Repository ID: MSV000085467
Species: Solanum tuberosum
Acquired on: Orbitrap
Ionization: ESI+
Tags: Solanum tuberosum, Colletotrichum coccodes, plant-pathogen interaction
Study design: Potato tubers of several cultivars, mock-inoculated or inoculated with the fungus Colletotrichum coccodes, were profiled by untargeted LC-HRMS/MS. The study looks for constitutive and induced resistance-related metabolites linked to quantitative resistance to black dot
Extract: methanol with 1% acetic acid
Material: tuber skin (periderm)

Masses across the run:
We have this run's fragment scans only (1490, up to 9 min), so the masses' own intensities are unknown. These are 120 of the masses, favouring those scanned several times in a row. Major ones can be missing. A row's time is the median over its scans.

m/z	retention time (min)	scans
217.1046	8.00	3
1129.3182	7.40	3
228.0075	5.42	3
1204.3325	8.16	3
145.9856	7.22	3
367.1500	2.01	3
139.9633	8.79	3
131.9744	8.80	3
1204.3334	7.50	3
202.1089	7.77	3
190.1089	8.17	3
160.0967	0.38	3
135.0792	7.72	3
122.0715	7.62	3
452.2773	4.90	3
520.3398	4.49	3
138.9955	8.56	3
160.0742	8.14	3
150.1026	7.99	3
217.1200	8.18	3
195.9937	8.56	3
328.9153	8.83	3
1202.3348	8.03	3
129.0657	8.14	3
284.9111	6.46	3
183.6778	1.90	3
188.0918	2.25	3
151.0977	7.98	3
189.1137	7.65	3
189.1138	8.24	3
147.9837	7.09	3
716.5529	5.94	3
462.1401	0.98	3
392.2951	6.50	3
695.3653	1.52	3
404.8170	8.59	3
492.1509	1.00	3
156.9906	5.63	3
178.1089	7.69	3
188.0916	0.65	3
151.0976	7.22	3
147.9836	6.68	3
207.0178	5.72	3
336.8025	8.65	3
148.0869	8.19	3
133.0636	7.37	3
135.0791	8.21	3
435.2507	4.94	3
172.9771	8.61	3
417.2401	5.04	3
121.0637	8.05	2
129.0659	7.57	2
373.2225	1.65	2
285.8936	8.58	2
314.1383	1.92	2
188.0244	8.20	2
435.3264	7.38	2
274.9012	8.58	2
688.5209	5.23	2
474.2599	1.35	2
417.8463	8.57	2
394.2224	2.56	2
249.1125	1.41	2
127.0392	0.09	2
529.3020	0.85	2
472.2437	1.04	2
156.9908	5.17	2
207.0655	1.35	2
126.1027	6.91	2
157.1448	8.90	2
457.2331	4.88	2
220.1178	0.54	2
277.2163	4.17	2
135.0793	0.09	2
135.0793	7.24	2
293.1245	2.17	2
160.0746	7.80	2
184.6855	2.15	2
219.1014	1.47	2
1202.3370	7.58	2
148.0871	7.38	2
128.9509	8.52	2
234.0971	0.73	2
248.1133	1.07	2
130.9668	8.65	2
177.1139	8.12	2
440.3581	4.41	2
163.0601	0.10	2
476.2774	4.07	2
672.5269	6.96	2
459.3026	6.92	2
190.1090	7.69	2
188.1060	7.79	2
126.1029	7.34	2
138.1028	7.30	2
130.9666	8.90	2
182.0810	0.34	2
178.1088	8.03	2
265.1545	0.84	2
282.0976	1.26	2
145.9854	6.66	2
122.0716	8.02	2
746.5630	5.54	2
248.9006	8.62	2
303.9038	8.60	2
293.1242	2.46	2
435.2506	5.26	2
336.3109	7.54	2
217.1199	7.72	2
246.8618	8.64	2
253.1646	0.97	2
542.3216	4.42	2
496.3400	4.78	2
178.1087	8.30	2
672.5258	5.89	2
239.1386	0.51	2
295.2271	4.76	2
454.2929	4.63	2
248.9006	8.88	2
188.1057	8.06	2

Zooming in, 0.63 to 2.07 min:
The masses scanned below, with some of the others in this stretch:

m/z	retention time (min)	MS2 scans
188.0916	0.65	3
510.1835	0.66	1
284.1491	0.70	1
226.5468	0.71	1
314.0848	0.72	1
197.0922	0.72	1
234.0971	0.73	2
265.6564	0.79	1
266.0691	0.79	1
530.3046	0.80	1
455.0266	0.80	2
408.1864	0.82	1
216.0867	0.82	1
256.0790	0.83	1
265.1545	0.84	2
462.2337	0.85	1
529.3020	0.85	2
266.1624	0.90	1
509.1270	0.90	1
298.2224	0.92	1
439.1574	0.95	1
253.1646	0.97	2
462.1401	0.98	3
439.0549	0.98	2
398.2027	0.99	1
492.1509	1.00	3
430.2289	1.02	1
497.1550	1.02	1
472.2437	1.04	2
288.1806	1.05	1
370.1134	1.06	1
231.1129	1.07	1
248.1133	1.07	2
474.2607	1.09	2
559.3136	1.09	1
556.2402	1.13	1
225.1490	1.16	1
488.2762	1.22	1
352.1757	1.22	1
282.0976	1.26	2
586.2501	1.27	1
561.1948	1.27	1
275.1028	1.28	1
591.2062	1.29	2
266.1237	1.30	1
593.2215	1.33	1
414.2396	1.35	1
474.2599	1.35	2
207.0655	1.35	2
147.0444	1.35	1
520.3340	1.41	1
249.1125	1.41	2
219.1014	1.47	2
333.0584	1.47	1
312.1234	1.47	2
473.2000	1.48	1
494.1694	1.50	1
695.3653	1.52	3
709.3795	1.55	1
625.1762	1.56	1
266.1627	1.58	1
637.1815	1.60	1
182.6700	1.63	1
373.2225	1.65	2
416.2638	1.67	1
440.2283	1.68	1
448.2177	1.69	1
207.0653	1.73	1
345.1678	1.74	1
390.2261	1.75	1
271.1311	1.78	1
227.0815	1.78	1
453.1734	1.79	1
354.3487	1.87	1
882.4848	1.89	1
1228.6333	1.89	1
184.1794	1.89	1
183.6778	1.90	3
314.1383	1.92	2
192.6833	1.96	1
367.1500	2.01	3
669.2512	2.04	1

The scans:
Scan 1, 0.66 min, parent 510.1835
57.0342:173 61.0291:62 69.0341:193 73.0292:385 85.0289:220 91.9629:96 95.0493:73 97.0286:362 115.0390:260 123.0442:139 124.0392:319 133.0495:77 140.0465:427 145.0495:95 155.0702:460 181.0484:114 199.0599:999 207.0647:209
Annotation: Ion formula C20H32NO14+; adduct and structure open. Class: Tannins.
Peak assignments: 57.0342: C3H5O+; 61.0291: C2H5O2+; 69.0341: C4H5O+; 73.0292: C3H5O2+; 85.0289: C4H5O2+; 95.0493: C6H7O+; 97.0286: C5H5O2+; 115.0390: C5H7O3+; 123.0442: C7H7O2+; 133.0495: C5H9O4+; 140.0465: C7H8O3+•; 145.0495: C6H9O4+; 155.0702: C8H11O3+; 199.0599: C9H11O5+; 207.0647: C11H11O4+

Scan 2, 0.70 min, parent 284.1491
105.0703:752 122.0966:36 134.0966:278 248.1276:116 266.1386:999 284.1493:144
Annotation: Likely formula C14H21NO5 ([M+H]+, ion C14H22NO5+).
Ranked candidates for C14H21NO5 [M+H]+: 0.14 3,4,5,6-tetrahydroxy-2-(2-phenylethylamino)hexanal, O=CC(NCCc1ccccc1)C(O)C(O)C(O)CO; 0.05 OCC1OC(O)(CNCCc2ccccc2)C(O)C1O (in silico); 0.05 OC1COC(O)(CNCCc2ccccc2)C(O)C1O (in silico); 0.03 OCC1(O)OC(CNCCc2ccccc2)C(O)C1O; 0.73 not listed
Peak assignments: 105.0703: C8H9+; 134.0966: C9H12N+; 248.1276: C14H18NO3+; 266.1386: C14H20NO4+; 284.1493: C14H22NO5+ (precursor)

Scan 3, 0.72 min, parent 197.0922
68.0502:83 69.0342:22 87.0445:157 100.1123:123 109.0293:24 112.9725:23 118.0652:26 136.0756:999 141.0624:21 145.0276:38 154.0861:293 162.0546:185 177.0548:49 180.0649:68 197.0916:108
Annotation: Likely formula C9H12N2O3 ([M+H]+, ion C9H13N2O3+).
Ranked candidates for C9H12N2O3 [M+H]+: 0.10 NC(=O)c1ccn(CCCC(=O)O)c1 (in silico); 0.04 NC(=O)c1cccn1CCCC(=O)O (in silico); 0.86 not listed
Peak assignments: 68.0502: C4H6N+; 87.0445: C4H7O2+; 136.0756: C8H10NO+; 154.0861: C8H12NO2+; 162.0546: C9H8NO2+; 180.0649: C9H10NO3+; 197.0916: C9H13N2O3+ (precursor)

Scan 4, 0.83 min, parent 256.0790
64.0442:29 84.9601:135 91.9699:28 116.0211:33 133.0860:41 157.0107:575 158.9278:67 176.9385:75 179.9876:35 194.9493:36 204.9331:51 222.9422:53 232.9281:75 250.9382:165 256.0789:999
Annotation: Likely formula C9H15NO6 ([M+Na]+, ion C9H15NNaO6+). Class: Carboxylic acids and derivatives.
Ranked candidates for C9H15NO6 [M+Na]+: 0.46 CC(C)C(NC(=O)C(O)CC(=O)O)C(=O)O; 0.08 2-(2-amino-3-methylbutanoyl)oxybutanedioic acid, CC(C)C(N)C(=O)OC(CC(=O)O)C(=O)O; 0.06 CC(C)C(NC(=O)CC(O)C(=O)O)C(=O)O; 0.06 2-[[2-(carboxymethoxy)acetyl]amino]-3-methylbutanoic acid, CC(C)C(NC(=O)COCC(=O)O)C(=O)O (in silico); 0.34 not listed
Peak assignments: 133.0860: C6H13O3+; 157.0107: C4H6NaO5+; 256.0789: C9H15NNaO6+ (precursor)

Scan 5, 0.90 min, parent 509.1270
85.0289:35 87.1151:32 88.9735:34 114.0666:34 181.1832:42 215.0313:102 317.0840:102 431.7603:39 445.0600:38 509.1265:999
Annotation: Ion formula C21H26NaO13+; adduct and structure open.
Ranked candidates for C21H26O13 [M+Na]+: 0.10 Fabiatrin, COc1cc2ccc(=O)oc2cc1OC1OC(COC2OCC(O)C(O)C2O)C(O)C(O)C1O; 0.04 Cc1cc(=O)c2c(O)cc(OC3OC(COC4OCC(O)C(O)C4O)C(O)C(O)C3O)cc2o1; 0.86 not listed
Peak assignments: 85.0289: C4H5O2+; 215.0313: C10H8NaO4+; 317.0840: C11H18NaO9+; 509.1265: C21H26NaO13+ (precursor)

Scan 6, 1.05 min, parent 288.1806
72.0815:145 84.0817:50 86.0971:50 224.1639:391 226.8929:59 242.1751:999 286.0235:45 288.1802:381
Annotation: Likely formula C14H25NO5 ([M+H]+, ion C14H26NO5+).
Peak assignments: 72.0815: C4H10N+; 84.0817: C5H10N+; 86.0971: C5H12N+; 224.1639: C13H22NO2+; 242.1751: C13H24NO3+; 288.1802: C14H26NO5+ (precursor)

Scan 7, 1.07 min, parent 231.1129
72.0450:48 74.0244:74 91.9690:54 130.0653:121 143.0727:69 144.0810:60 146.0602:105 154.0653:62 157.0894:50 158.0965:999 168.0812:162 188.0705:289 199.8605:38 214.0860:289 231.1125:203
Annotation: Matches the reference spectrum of Tetrahydroharman-3-carboxylic acid. Formula C13H14N2O2, ion [M+H]+, structure CC1NC(C(=O)O)Cc2c1[nH]c1ccccc21.
Peak assignments: 74.0244: C2H4NO2+; 130.0653: C9H8N+ indolylmethyl (quinolinium); 144.0810: C10H10N+; 146.0602: C9H8NO+; 154.0653: C11H8N+; 158.0965: C11H12N+; 168.0812: C12H10N+; 188.0705: C11H10NO2+; 214.0860: C13H12NO2+; 231.1125: C13H15N2O2+ (precursor)

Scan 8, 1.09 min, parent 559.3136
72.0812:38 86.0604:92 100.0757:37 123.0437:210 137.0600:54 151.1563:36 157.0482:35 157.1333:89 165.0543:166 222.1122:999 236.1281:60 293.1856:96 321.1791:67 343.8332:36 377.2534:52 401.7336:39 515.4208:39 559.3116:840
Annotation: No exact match. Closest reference: Kukoamine A, O=C(CCc1ccc(O)c(O)c1)NCCCNCCCCNCCCNC(=O)CCc1ccc(O)c(O)c1 ([M+H]+ 531.3177), shifted by +27.9949 (+CO). 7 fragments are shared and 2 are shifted. That gives C29H42N4O7 ([M+H]+). The formula is firmer than the structure.
Peak assignments: 72.0812: C4H10N+; 86.0604: C4H8NO+; 100.0757: C5H10NO+; 123.0437: C7H7O2+; 137.0600: C8H9O2+; 157.1333: C8H17N2O+; 165.0543: C9H9O3+; 222.1122: C12H16NO3+; 293.1856: C16H25N2O3+; 559.3116: C29H43N4O7+ (precursor)

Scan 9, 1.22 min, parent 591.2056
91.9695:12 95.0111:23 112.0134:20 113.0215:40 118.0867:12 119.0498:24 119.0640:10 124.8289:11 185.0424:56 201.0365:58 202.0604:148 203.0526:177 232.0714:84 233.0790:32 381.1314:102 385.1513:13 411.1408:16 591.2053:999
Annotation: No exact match. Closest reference: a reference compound, COc1ccc(C(OC2OC(CO)C(O)C(O)C2O)C(CO)Oc2ccc(C=CCO)cc2OC)cc1O ([M+Na]+ 561.1942), shifted by +30.0106 (+CH2O). 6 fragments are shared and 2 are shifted. Formula C27H36O13, [M+Na]+. Treat the relationship as a lead only.
Peak assignments: 113.0215: C3H6NaO3+; 119.0498: C8H7O+; 185.0424: C6H10NaO5+; 201.0365: C6H10NaO6+; 202.0604: C10H11NaO3+•; 203.0526: C6H12NaO6+; 232.0714: C11H13NaO4+•; 381.1314: C20H22NaO6+; 411.1408: C21H24NaO7+; 591.2053: C27H36NaO13+ (precursor)

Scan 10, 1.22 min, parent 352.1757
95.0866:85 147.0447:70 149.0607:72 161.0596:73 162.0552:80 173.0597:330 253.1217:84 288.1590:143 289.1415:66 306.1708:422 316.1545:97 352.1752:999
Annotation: Likely formula C18H25NO6 ([M+H]+, ion C18H26NO6+).
Ranked candidates for C18H25NO6 [M+H]+: 0.15 O=C(O)CCCCCCCC1NC(C(=O)O)Cc2cc(O)c(O)cc21 (in silico); 0.85 not listed
Peak assignments: 95.0866: C7H11+; 147.0447: C9H7O2+; 149.0607: C9H9O2+; 161.0596: C10H9O2+; 162.0552: C9H8NO2+; 173.0597: C11H9O2+; 253.1217: C17H17O2+; 288.1590: C17H22NO3+; 306.1708: C17H24NO4+; 316.1545: C18H22NO4+; 352.1752: C18H26NO6+ (precursor)

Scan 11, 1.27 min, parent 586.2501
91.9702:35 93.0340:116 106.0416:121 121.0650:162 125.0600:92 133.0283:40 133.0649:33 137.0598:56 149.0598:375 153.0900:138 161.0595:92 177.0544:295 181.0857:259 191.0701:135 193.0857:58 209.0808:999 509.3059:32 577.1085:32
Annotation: Comes out with scan 9, and together they fit one molecule, C27H36O13, as [M+Na]+ there and [M+NH4]+ here. Tentatively Citrusin B, COc1cc(C(O)C(CO)Oc2c(OC)cc(C=CCO)cc2OC)ccc1OC1OC(CO)C(O)C(O)C1O or a related isomer (C27H36O13, [M+NH4]+).
Ranked candidates for C27H36O13 [M+NH4]+: 0.30 Citrusin B, COc1cc(C(O)C(CO)Oc2c(OC)cc(C=CCO)cc2OC)ccc1OC1OC(CO)C(O)C(O)C1O; 0.11 Guaiacylglycerol beta-sinapyl ether 7-O-glucoside, COc1cc(C(OC2OC(CO)C(O)C(O)C2O)C(CO)Oc2c(OC)cc(C=CCO)cc2OC)ccc1O; 0.03 COc1cc(C(O)C(CO)Oc2c(OC)cc(C=CCOC3OC(CO)C(O)C(O)C3O)cc2OC)ccc1O; 0.56 not listed
Peak assignments: 93.0340: C6H5O+; 106.0416: C7H6O+•; 121.0650: C8H9O+; 125.0600: C7H9O2+; 133.0283: C8H5O2+; 137.0598: C8H9O2+; 149.0598: C9H9O2+; 161.0595: C10H9O2+; 177.0544: C10H9O3+; 181.0857: C10H13O3+; 191.0701: C11H11O3+; 193.0857: C11H13O3+; 209.0808: C11H13O4+

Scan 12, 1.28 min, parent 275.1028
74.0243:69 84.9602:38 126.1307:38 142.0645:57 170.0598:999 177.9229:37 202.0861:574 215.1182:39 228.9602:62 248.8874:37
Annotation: Likely formula C14H14N2O4 ([M+H]+, ion C14H15N2O4+).
Ranked candidates for C14H14N2O4 [M+H]+: 0.19 COC(=O)C1NC(C(=O)O)Cc2c1[nH]c1ccccc21 (in silico); 0.81 not listed
Peak assignments: 74.0243: C2H4NO2+; 142.0645: C10H8N+; 170.0598: C11H8NO+; 202.0861: C12H12NO2+

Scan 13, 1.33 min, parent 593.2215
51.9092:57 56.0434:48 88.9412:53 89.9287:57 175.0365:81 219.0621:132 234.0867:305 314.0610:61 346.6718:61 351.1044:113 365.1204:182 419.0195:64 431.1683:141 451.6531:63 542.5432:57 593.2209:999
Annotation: Tentatively COc1cc(C(O)C(CO)Oc2c(OC)cc(CCCO)cc2OC)ccc1OC1OC(CO)C(O)C(O)C1O or a related isomer (C27H38O13, [M+Na]+). Class: Lignan glycosides.
Ranked candidates for C27H38O13 [M+Na]+: 0.21 COc1cc(C(O)C(CO)Oc2c(OC)cc(CCCO)cc2OC)ccc1OC1OC(CO)C(O)C(O)C1O; 0.79 not listed
Peak assignments: 175.0365: C8H8NaO3+; 219.0621: C10H12NaO4+; 234.0867: C11H15NaO4+•; 314.0610: C11H15NaO9+•; 351.1044: C15H20NaO8+; 365.1204: C16H22NaO8+; 431.1683: C21H28NaO8+; 593.2209: C27H38NaO13+ (precursor)

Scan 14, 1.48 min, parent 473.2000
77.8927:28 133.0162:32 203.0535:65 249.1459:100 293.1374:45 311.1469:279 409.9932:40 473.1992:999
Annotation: Likely formula C20H34O11 ([M+Na]+, ion C20H34NaO11+).
Ranked candidates for C20H34O11 [M+Na]+: 0.10 CC(CC=CCC(C)C(CC(=O)O)OC1OC(CO)C(O)C(O)C1O)C(O)CC(=O)O; 0.90 not listed
Peak assignments: 203.0535: C6H12NaO6+; 249.1459: C13H22NaO3+; 293.1374: C14H22NaO5+; 311.1469: C14H24NaO6+; 473.1992: C20H34NaO11+ (precursor)

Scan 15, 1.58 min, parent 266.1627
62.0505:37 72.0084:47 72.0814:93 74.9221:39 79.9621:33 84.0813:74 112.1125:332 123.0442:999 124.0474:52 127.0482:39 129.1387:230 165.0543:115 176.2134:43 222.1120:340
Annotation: Ranked ion formulas (unconfirmed): C12H20N5O2+, score 0.10. Low-mass fragments fit 129.1387 C7H17N2+, 112.1125 C7H14N+, 84.0813 C5H10N+, 72.0814 C4H10N+.

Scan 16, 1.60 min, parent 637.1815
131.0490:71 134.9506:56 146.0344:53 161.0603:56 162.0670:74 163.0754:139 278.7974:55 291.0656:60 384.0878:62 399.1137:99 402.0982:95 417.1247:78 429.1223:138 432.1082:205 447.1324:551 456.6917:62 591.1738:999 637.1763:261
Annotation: Ranked ion formulas (unconfirmed): C35H29N2O10+, score 0.26.

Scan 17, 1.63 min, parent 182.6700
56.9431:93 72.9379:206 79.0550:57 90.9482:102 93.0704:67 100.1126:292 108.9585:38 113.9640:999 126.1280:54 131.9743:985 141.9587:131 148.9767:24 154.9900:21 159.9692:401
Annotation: Likely inorganic or metal-containing ion.

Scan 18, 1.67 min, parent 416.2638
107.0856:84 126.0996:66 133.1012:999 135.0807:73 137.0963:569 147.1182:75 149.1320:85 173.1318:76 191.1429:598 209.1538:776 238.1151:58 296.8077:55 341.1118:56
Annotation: Likely formula C21H34O7 ([M+NH4]+, ion C21H38NO7+).
Peak assignments: 107.0856: C8H11+; 133.1012: C10H13+; 135.0807: C9H11O+; 137.0963: C9H13O+; 149.1320: C11H17+; 173.1318: C13H17+; 191.1429: C13H19O+; 209.1538: C13H21O2+

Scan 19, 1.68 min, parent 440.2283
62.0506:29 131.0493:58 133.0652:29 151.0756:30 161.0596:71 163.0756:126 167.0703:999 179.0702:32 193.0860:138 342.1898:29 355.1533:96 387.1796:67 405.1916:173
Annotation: Tentatively 5,5'-Dimethoxysecoisolariciresinol, COc1cc(CC(CO)C(CO)Cc2cc(OC)c(O)c(OC)c2)cc(OC)c1O (C22H30O8, [M+NH4]+).
Ranked candidates for C22H30O8 [M+NH4]+: 0.52 5,5'-Dimethoxysecoisolariciresinol, COc1cc(CC(CO)C(CO)Cc2cc(OC)c(O)c(OC)c2)cc(OC)c1O; 0.48 not listed
Peak assignments: 131.0493: C9H7O+; 161.0596: C10H9O2+; 163.0756: C10H11O2+; 167.0703: C9H11O3+; 193.0860: C11H13O3+; 355.1533: C21H23O5+; 387.1796: C22H27O6+; 405.1916: C22H29O7+

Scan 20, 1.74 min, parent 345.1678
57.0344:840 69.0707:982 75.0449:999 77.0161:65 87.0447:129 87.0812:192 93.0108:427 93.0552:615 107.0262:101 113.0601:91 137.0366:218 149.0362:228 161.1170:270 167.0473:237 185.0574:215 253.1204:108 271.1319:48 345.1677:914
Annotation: Ranked ion formulas (unconfirmed): C13H30O8P+, score 0.12. Low-mass fragments fit 113.0601 C6H9O2+, 93.0552 C3H9O3+, 87.0812 C5H11O+, 87.0447 C4H7O2+, 75.0449 C3H7O2+, 69.0707 C5H9+, 57.0344 C3H5O+.

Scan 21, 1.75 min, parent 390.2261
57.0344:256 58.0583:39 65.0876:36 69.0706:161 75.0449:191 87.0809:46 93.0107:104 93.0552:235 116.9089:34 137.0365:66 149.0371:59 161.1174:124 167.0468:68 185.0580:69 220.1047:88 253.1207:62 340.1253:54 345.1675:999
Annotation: Neutral losses: C2H7N to 345.1675. Low-mass fragments fit 93.0552 C3H9O3+, 75.0449 C3H7O2+, 69.0706 C5H9+, 57.0344 C3H5O+.

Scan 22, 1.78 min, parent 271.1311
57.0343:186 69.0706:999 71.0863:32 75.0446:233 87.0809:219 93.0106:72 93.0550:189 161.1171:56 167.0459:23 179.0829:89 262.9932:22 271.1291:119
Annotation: Ranked ion formulas (unconfirmed): C10H24O6P+, score 0.35. Low-mass fragments fit 93.0550 C3H9O3+, 87.0809 C5H11O+, 75.0446 C3H7O2+, 69.0706 C5H9+, 57.0343 C3H5O+.

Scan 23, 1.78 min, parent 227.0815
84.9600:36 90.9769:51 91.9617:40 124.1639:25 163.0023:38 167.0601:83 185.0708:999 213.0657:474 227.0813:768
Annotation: Tentatively methyl 9H-pyrido[3,4-b]indole-3-carboxylate, COC(=O)c1cc2c(cn1)[nH]c1ccccc12 (C13H10N2O2, [M+H]+).
Ranked candidates for C13H10N2O2 [M+H]+: 0.63 methyl 9H-pyrido[3,4-b]indole-3-carboxylate, COC(=O)c1cc2c(cn1)[nH]c1ccccc12; 0.12 COC(=O)c1nccc2c1[nH]c1ccccc12; 0.25 not listed
Peak assignments: 167.0601: C11H7N2+; 185.0708: C11H9N2O+; 213.0657: C12H9N2O2+; 227.0813: C13H11N2O2+ (precursor)

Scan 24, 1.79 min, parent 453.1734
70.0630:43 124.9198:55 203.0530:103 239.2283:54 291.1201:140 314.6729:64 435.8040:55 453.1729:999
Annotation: Best ion formula, uncertain: C20H30NaO10+.

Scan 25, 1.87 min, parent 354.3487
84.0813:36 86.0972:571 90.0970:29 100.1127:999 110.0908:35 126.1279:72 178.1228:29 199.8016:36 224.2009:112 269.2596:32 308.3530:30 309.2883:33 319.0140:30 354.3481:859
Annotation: Ranked ion formulas (unconfirmed): C21H44N3O+, score 0.42. Low-mass fragments fit 126.1279 C8H16N+, 100.1127 C6H14N+, 86.0972 C5H12N+.

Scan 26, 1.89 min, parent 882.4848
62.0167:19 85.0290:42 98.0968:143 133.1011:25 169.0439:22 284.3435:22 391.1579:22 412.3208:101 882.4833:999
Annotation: Best ion formula, uncertain: C45H72NO16+.
Ranked candidates for C45H71NO16 [M+H]+: 0.22 CC1CCC2C(C)C3C(CC4C5C(=O)C=C6CC(OC7OC(CO)C(O)C(OC8OC(CO)C(O)C(O)C8O)C7OC7OC(C)C(O)C(O)C7O)CCC6(C)C5CCC43C)N2C1; 0.03 CCOC(=O)C=CCC1CC(C)C(=O)C=CC(C)=CC(COC2OC(C)C(OC(C)=O)C(OC)C2OC)C(CC)OC(=O)C=C(O)C(C)C1OC1OC(C)C(O)C(N(C)C)C1O; 0.75 not listed
Peak assignments: 85.0290: C4H5O2+; 98.0968: C6H12N+; 133.1011: C10H13+; 391.1579: C27H21NO2+•; 412.3208: C27H42NO2+; 882.4833: C45H72NO16+ (precursor)

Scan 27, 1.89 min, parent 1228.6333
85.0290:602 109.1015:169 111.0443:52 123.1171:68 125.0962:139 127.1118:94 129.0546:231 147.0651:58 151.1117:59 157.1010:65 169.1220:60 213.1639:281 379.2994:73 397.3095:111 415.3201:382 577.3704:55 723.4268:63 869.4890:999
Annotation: Tentatively CC(CCC1(O)OC2CC3C4CC=C5CC(OC6OC(CO)C(OC7OC(C)C(O)C(O)C7OC7OC(CO)C(O)C(O)C7O)C(OC7OC(C)C(O)C(O)C7O)C6O)CCC5(C)C4CCC3(C)C2C1C)COC1OC(CO)C(O)C(O)C1O or a related isomer (C57H94O27, [M+NH4]+).
Peak assignments: 85.0290: C4H5O2+; 109.1015: C8H13+; 111.0443: C6H7O2+; 123.1171: C9H15+; 125.0962: C8H13O+; 127.1118: C8H15O+; 129.0546: C6H9O3+; 147.0651: C6H11O4+; 151.1117: C10H15O+; 157.1010: C12H13+; 169.1220: C10H17O2+; 213.1639: C16H21+; 379.2994: C27H39O+; 397.3095: C27H41O2+; 415.3201: C27H43O3+; 869.4890: C45H73O16+

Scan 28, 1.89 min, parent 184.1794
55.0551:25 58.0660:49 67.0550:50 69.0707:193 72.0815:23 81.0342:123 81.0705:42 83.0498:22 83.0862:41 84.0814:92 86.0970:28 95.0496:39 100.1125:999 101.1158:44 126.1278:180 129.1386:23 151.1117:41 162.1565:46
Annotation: Low-mass fragments fit 126.1278 C8H16N+, 100.1125 C6H14N+.

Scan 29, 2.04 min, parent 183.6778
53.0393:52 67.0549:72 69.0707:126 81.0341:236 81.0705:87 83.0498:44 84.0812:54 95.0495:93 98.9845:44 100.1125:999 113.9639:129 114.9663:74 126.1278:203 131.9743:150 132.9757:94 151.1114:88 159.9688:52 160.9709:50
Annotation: Not annotated.

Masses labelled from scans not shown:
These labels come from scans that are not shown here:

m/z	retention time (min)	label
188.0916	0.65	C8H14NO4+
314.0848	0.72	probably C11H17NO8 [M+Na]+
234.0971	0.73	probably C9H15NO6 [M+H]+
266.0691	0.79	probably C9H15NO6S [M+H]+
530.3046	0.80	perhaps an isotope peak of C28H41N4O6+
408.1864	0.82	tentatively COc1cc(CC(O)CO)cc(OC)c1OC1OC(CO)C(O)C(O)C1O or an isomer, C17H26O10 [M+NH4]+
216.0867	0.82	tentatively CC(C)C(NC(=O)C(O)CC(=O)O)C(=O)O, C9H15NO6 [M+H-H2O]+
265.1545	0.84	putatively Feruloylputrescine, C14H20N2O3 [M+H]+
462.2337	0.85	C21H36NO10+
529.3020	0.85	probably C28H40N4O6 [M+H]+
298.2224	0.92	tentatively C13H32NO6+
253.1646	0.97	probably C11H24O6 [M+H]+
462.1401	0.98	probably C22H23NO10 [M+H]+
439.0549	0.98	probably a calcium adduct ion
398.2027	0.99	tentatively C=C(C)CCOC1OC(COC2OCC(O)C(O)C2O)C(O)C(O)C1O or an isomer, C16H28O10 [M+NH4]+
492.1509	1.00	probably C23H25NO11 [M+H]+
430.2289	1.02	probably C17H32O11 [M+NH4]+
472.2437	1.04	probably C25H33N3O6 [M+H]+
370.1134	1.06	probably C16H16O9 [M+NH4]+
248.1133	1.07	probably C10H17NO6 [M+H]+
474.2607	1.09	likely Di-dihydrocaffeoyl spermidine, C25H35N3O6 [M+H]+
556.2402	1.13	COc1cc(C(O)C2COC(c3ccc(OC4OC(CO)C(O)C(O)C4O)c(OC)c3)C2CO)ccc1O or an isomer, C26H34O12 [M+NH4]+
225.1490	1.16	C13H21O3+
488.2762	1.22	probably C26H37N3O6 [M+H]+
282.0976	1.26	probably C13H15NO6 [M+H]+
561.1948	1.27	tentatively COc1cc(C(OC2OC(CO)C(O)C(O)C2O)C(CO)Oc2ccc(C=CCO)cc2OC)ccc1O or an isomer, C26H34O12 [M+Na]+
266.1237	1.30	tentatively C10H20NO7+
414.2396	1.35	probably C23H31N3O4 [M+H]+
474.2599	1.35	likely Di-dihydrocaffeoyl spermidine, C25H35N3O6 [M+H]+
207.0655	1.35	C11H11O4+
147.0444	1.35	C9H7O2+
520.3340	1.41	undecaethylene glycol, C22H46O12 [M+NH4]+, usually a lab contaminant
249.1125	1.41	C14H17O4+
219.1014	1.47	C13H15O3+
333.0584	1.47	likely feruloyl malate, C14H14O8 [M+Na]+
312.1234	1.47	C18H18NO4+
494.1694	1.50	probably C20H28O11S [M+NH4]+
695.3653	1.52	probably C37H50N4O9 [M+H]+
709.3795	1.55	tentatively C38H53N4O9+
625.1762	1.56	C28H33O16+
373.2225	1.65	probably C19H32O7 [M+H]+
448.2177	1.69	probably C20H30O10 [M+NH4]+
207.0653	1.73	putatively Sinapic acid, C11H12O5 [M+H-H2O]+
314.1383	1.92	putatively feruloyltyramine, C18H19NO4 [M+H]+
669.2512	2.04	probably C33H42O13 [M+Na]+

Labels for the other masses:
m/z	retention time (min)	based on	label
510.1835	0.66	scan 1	C20H32NO14+
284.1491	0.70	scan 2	probably C14H21NO5 [M+H]+
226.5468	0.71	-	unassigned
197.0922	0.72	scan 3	probably C9H12N2O3 [M+H]+
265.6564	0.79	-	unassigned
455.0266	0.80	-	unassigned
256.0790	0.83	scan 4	probably C9H15NO6 [M+Na]+
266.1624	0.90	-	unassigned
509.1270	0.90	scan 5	C21H26NaO13+
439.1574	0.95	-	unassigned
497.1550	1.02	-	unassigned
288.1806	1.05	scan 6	probably C14H25NO5 [M+H]+
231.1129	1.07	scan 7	putatively Tetrahydroharman-3-carboxylic acid, C13H14N2O2 [M+H]+
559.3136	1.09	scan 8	probably C29H42N4O7 [M+H]+
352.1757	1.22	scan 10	probably C18H25NO6 [M+H]+
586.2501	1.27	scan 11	tentatively Citrusin B or an isomer, C27H36O13 [M+NH4]+
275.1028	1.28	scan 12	probably C14H14N2O4 [M+H]+
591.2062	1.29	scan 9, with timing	probably [M+Na]+ of the molecule that gives 586.2501 (tentatively Citrusin B or an isomer)
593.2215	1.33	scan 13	tentatively COc1cc(C(O)C(CO)Oc2c(OC)cc(CCCO)cc2OC)ccc1OC1OC(CO)C(O)C(O)C1O or an isomer, C27H38O13 [M+Na]+
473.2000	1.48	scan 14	probably C20H34O11 [M+Na]+
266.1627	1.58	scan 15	unassigned
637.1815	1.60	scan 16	unassigned
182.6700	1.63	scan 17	probably an inorganic or metal-containing ion
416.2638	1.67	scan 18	probably C21H34O7 [M+NH4]+
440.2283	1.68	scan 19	tentatively 5,5'-Dimethoxysecoisolariciresinol, C22H30O8 [M+NH4]+
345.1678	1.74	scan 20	unassigned
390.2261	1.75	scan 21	unassigned
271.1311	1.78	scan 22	unassigned
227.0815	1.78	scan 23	tentatively methyl 9H-pyrido[3,4-b]indole-3-carboxylate, C13H10N2O2 [M+H]+
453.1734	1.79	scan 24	tentatively C20H30NaO10+
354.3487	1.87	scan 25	unassigned
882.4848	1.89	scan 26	tentatively C45H72NO16+
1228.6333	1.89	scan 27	tentatively CC(CCC1(O)OC2CC3C4CC=C5CC(OC6OC(CO)C(OC7OC(C)C(O)C(O)C7OC7OC(CO)C(O)C(O)C7O)C(OC7OC(C)C(O)C(O)C7O)C6O)CCC5(C)C4CCC3(C)C2C1C)COC1OC(CO)C(O)C(O)C1O or an isomer, C57H94O27 [M+NH4]+
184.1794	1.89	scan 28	unassigned
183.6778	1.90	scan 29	unassigned
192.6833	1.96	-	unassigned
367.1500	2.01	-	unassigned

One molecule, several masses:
- At 1.27 min, 2 masses probably come from one molecule, tentatively Citrusin B or an isomer (C27H36O13): 586.2501 [M+NH4]+ and 591.2062 [M+Na]+.